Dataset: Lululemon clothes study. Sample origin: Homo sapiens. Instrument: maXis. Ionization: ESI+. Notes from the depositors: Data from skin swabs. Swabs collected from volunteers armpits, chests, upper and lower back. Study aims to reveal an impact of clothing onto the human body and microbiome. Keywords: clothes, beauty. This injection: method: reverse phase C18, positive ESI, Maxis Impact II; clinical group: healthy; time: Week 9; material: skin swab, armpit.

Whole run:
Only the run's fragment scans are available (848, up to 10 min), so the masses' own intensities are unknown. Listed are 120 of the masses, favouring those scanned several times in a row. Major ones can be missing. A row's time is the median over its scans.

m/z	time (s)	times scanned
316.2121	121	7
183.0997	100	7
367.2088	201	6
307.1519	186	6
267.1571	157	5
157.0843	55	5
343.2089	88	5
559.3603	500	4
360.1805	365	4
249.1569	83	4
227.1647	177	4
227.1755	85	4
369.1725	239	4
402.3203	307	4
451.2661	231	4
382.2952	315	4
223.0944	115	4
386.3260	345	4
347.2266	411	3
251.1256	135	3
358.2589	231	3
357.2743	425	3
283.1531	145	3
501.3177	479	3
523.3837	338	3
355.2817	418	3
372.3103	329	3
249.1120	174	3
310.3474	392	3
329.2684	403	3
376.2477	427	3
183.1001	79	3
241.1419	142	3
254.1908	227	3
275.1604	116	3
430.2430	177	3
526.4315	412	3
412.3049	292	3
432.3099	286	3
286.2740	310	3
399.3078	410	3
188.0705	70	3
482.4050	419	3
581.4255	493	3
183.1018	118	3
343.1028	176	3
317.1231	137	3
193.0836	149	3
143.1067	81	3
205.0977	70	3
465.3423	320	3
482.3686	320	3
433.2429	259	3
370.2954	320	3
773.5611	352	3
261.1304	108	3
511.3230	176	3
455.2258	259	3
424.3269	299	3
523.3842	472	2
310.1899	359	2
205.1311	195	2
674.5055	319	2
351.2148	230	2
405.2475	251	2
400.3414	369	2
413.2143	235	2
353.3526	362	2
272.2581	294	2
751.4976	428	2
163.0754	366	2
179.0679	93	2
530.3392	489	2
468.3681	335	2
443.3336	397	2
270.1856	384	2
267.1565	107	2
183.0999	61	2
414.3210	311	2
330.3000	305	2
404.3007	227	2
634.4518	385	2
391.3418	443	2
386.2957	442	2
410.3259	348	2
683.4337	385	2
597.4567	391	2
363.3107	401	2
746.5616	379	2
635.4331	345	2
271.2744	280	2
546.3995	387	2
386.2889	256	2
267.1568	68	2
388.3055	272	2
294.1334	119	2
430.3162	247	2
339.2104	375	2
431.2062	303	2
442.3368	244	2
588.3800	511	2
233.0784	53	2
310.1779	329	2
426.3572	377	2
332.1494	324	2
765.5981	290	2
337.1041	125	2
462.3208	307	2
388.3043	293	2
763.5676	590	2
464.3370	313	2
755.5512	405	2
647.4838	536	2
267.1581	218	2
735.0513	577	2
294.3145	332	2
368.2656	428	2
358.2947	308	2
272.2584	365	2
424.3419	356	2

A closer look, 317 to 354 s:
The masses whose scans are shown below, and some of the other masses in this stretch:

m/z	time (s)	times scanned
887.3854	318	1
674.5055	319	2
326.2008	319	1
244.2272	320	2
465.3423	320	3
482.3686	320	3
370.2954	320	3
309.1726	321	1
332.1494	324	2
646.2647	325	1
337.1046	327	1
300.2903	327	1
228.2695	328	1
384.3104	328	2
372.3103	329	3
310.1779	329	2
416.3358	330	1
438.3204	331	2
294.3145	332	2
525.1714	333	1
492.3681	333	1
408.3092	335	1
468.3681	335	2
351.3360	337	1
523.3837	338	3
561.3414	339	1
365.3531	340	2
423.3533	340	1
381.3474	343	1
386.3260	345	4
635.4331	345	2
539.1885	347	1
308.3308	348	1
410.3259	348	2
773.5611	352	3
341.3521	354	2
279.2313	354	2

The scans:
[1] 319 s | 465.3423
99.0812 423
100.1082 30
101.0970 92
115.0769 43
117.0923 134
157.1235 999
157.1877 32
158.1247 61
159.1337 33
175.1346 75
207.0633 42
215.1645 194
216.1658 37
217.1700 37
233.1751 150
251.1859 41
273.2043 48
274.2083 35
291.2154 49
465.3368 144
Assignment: Ion C24H49O8+, likely [M+H]+ of C24H48O8; structure open.
Possible structures for C24H48O8 [M+H]+ (probability): C=CCOCC(C)OCC(C)OCC(C)OCC(C)OCC(C)OCC(C)OCC(C)O (in silico): 0.16; CCC(C)(C)C(=O)OCC(C)OCC(C)OCC(C)OCC(C)OCC(C)OCC(C)O: 0.03; not listed: 0.81
Peaks: 291.2154 = C15H31O5+; 273.2043 = C15H29O4+; 251.1859 = C12H27O5+; 233.1751 = C12H25O4+; 215.1645 = C12H23O3+; 175.1346 = C9H19O3+; 157.1235 = C9H17O2+; 117.0923 = C6H13O2+; 115.0769 = C6H11O2+; 101.0970 = C6H13O+; 99.0812 = C6H11O+

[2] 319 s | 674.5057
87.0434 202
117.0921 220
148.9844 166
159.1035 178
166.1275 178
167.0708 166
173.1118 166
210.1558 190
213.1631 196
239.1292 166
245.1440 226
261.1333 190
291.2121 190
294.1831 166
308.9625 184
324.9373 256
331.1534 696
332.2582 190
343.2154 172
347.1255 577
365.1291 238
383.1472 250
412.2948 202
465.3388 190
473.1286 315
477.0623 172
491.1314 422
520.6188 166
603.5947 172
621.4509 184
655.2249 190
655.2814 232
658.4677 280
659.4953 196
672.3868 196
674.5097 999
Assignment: Ion formula probably C33H72NO12+. Another ion of the same compound would help confirm this.

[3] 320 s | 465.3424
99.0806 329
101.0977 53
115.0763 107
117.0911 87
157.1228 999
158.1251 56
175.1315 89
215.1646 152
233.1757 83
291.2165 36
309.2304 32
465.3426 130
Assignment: Ion C24H49O8+, likely [M+H]+ of C24H48O8; structure open.
Possible structures for C24H48O8 [M+H]+ (probability): C=CCOCC(C)OCC(C)OCC(C)OCC(C)OCC(C)OCC(C)OCC(C)O (in silico): 0.16; CCC(C)(C)C(=O)OCC(C)OCC(C)OCC(C)OCC(C)OCC(C)OCC(C)O: 0.03; not listed: 0.81
Peaks: 465.3426 = C24H49O8+ precursor; 233.1757 = C12H25O4+; 215.1646 = C12H23O3+; 175.1315 = C9H19O3+; 157.1228 = C9H17O2+; 117.0911 = C6H13O2+; 115.0763 = C6H11O2+; 101.0977 = C6H13O+; 99.0806 = C6H11O+

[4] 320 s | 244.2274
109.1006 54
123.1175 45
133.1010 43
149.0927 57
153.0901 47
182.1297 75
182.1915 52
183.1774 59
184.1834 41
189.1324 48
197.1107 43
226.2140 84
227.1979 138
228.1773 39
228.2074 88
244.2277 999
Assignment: Ion formula probably C14H30NO2+.

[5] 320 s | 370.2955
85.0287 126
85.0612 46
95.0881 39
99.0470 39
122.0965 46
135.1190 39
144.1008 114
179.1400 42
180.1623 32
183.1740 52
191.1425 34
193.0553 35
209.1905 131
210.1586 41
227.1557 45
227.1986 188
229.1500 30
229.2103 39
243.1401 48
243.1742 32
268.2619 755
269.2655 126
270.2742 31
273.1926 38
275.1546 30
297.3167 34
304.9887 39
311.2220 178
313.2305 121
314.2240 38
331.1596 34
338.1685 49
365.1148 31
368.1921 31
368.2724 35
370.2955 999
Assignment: Ion formula probably C21H40NO4+.
Peaks: 370.2955 = C21H40NO4+ precursor; 311.2220 = C18H31O4+ (C3H9N lost); 268.2619 = C17H34NO+; 227.1986 = C14H27O2+; 209.1905 = C14H25O+; 191.1425 = C13H19O+; 183.1740 = C12H23O+; 144.1008 = C7H14NO2+; 122.0965 = C8H12N+; 85.0287 = C4H5O2+

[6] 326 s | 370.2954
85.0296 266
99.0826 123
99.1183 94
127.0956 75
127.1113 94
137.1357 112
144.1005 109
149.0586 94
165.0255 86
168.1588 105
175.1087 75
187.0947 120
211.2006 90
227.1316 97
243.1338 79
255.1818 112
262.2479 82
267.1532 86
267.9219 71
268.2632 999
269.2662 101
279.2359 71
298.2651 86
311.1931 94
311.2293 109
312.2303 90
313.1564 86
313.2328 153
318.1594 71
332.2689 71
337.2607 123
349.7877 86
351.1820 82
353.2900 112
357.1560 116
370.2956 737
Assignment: Ion formula probably C21H40NO4+. A better scan would help confirm this.
Peaks: 370.2956 = C21H40NO4+ precursor; 268.2632 = C17H34NO+; 187.0947 = C9H15O4+; 149.0586 = C9H9O2+; 144.1005 = C7H14NO2+; 127.1113 = C8H15O+; 99.1183 = C7H15+; 85.0296 = C4H5O2+

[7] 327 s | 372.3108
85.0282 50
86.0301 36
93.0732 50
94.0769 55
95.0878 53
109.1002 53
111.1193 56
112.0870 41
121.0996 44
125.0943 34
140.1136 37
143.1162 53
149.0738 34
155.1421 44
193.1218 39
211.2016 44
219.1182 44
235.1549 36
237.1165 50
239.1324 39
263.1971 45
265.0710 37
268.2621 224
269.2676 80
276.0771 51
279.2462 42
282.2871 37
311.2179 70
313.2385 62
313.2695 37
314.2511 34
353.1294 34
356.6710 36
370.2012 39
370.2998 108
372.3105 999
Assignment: Ion formula probably C21H42NO4+. A better scan would help confirm this.

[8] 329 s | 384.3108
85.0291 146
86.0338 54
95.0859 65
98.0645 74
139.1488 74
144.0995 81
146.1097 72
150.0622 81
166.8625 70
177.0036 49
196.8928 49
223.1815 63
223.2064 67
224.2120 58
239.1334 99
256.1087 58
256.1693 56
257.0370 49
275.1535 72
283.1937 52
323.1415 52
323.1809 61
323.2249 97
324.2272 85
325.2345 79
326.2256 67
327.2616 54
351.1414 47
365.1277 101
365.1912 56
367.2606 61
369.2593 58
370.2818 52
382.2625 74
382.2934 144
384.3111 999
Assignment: Ion formula probably C22H42NO4+. A better scan would help confirm this.

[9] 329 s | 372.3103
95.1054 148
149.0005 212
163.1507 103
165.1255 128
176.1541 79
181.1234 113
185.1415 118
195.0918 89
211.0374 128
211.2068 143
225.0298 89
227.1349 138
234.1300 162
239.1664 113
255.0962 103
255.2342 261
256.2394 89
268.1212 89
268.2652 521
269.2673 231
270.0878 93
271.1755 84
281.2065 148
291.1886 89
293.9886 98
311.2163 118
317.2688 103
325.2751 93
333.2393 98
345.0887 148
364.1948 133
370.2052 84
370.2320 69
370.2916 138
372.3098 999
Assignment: Ion formula probably C21H42NO4+.

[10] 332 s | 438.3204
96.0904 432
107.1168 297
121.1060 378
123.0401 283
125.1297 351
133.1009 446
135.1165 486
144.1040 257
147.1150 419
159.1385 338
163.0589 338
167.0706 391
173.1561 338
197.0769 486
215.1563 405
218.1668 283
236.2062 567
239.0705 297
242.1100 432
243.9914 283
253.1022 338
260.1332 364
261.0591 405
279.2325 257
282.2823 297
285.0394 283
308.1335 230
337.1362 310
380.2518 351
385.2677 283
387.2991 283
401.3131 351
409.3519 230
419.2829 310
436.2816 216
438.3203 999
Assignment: Ion formula probably C25H44NO5+. A better scan would help confirm this. Much of the strong signal is not assigned to this ion.

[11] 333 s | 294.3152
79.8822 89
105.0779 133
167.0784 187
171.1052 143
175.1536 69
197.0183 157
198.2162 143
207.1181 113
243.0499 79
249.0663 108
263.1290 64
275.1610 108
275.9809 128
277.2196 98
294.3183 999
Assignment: Ion formula probably C20H40N+. A better scan would help confirm this.

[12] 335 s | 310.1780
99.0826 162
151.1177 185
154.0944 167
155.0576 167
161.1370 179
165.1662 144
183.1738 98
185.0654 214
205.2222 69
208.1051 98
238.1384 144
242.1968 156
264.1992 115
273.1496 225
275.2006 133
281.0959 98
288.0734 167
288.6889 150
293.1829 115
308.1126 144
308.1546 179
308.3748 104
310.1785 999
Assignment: Ion formula probably C18H25NNaO2+. Another ion of the same compound would help confirm this. Much of the strong signal is not assigned to this ion.

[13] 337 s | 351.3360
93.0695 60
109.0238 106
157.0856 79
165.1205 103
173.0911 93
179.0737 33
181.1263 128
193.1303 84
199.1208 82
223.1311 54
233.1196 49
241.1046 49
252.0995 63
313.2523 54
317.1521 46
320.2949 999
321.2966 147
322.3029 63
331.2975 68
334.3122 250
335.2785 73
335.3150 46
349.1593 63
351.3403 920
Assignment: Ion formula probably C22H43N2O+.
Peaks: 351.3403 = C22H43N2O+ precursor; 334.3122 = C22H40NO+ (NH3 lost); 320.2949 = C21H38NO+ (CH5N lost); 93.0695 = C7H9+

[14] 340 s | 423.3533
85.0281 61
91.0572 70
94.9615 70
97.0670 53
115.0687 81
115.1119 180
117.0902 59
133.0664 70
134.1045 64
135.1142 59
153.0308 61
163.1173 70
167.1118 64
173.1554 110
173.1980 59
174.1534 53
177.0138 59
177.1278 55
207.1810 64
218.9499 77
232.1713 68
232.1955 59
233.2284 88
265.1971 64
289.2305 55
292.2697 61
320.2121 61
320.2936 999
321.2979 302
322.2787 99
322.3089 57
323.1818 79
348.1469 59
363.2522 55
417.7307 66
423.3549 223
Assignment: Ion formula probably C25H47N2O3+. A better scan would help confirm this.
Possible structures (probability): CCCCCCC(O)CC=CCCCCCCCC(=O)NCCC[N+](C)(C)CC(=O)[O-] as [M+H-H2O]+: 0.24; CCCCCC=CCC=CCCCCCCCC(=O)NCCC[N+](C)(C)CC(=O)[O-] as [M+H]+: 0.03; not listed: 0.73
Peaks: 423.3549 = C25H47N2O3+ precursor; 322.3089 = C21H40NO+; 320.2936 = C21H38NO+; 233.2284 = C17H29+; 232.1713 = C15H22NO+; 177.1278 = C12H17O+; 173.1554 = C10H21O2+; 135.1142 = C5H15N2O2+; 133.0664 = C9H9O+; 117.0902 = C6H13O2+; 115.1119 = C7H15O+; 85.0281 = C4H5O2+

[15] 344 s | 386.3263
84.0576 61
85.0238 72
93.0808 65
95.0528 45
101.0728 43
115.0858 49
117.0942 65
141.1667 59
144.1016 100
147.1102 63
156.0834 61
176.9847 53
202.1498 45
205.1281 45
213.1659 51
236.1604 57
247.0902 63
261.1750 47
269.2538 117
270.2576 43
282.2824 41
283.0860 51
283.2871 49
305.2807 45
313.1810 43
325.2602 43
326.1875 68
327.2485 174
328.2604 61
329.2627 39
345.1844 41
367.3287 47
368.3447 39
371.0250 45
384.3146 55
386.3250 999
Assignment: Ion formula probably C22H44NO4+. A better scan would help confirm this.

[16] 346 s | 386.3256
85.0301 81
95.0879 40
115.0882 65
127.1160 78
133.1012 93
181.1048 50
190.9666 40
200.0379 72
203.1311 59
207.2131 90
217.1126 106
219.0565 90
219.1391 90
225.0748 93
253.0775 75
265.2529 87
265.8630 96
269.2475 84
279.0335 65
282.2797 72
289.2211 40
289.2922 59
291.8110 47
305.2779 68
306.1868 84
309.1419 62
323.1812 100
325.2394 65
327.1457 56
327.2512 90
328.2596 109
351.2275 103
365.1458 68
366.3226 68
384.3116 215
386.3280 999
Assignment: Ion formula probably C22H44NO4+. A better scan would help confirm this.

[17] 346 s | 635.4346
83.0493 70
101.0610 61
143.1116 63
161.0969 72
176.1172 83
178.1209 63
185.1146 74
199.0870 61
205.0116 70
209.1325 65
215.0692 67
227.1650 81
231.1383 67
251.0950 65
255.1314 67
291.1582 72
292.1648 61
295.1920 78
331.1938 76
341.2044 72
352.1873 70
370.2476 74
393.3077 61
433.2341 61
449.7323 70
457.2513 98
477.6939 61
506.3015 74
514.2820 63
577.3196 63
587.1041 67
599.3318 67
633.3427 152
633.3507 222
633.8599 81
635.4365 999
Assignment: Ion formula probably C31H64NaO11+. Another ion of the same compound would help confirm this.

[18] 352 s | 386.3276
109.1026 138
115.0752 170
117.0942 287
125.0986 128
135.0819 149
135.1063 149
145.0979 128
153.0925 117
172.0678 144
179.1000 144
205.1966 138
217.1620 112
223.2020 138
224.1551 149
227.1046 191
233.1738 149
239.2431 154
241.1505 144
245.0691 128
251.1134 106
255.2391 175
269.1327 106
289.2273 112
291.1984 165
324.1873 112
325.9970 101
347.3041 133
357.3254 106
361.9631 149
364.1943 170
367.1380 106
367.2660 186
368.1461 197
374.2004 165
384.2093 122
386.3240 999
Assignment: Ion formula probably C22H44NO4+. A better scan would help confirm this. Much of the strong signal is not assigned to this ion.

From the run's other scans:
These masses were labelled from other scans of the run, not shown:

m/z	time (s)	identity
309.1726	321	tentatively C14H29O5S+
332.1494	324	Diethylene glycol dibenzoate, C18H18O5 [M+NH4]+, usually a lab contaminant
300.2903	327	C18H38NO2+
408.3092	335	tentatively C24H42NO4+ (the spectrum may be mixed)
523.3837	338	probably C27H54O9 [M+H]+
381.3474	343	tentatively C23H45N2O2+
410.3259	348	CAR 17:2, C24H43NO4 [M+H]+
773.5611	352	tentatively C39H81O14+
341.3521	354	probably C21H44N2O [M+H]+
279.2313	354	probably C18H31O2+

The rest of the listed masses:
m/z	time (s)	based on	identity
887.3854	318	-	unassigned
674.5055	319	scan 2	tentatively C33H72NO12+
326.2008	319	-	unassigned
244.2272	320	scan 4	tentatively C14H30NO2+
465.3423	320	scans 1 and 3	probably C24H48O8 [M+H]+
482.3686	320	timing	probably [M+NH4]+ of the molecule that gives 465.3423 (C24H48O8)
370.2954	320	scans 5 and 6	tentatively C21H40NO4+
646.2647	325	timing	probably [2M+NH4]+ of the molecule that gives 332.1494 (Diethylene glycol dibenzoate), usually a lab contaminant
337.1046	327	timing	probably [M+Na]+ of the molecule that gives 332.1494 (Diethylene glycol dibenzoate), usually a lab contaminant
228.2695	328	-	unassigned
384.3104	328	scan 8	tentatively C22H42NO4+
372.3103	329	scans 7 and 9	tentatively C21H42NO4+
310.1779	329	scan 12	tentatively C18H25NNaO2+ (the spectrum may be mixed)
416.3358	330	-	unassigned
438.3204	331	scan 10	tentatively C25H44NO5+ (the spectrum may be mixed)
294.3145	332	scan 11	tentatively C20H40N+
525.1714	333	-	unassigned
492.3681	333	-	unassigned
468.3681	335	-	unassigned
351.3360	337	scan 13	tentatively C22H43N2O+
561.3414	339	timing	probably [M+K]+ of the molecule that gives 523.3837 (C27H54O9)
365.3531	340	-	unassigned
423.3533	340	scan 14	tentatively C25H47N2O3+
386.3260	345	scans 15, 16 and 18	tentatively C22H44NO4+
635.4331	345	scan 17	tentatively C31H64NaO11+
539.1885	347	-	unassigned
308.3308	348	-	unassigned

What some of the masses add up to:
- At 320 s, 2 masses probably come from one molecule, C24H48O8: 465.3423 [M+H]+ and 482.3686 [M+NH4]+.
- At 324 s, 3 masses probably come from one molecule, Diethylene glycol dibenzoate (C18H18O5), usually a lab contaminant: 332.1494 [M+NH4]+, 337.1046 [M+Na]+ and 646.2647 [2M+NH4]+.
- At 338 s, 2 masses probably come from one molecule, C27H54O9: 523.3837 [M+H]+ and 561.3414 [M+K]+.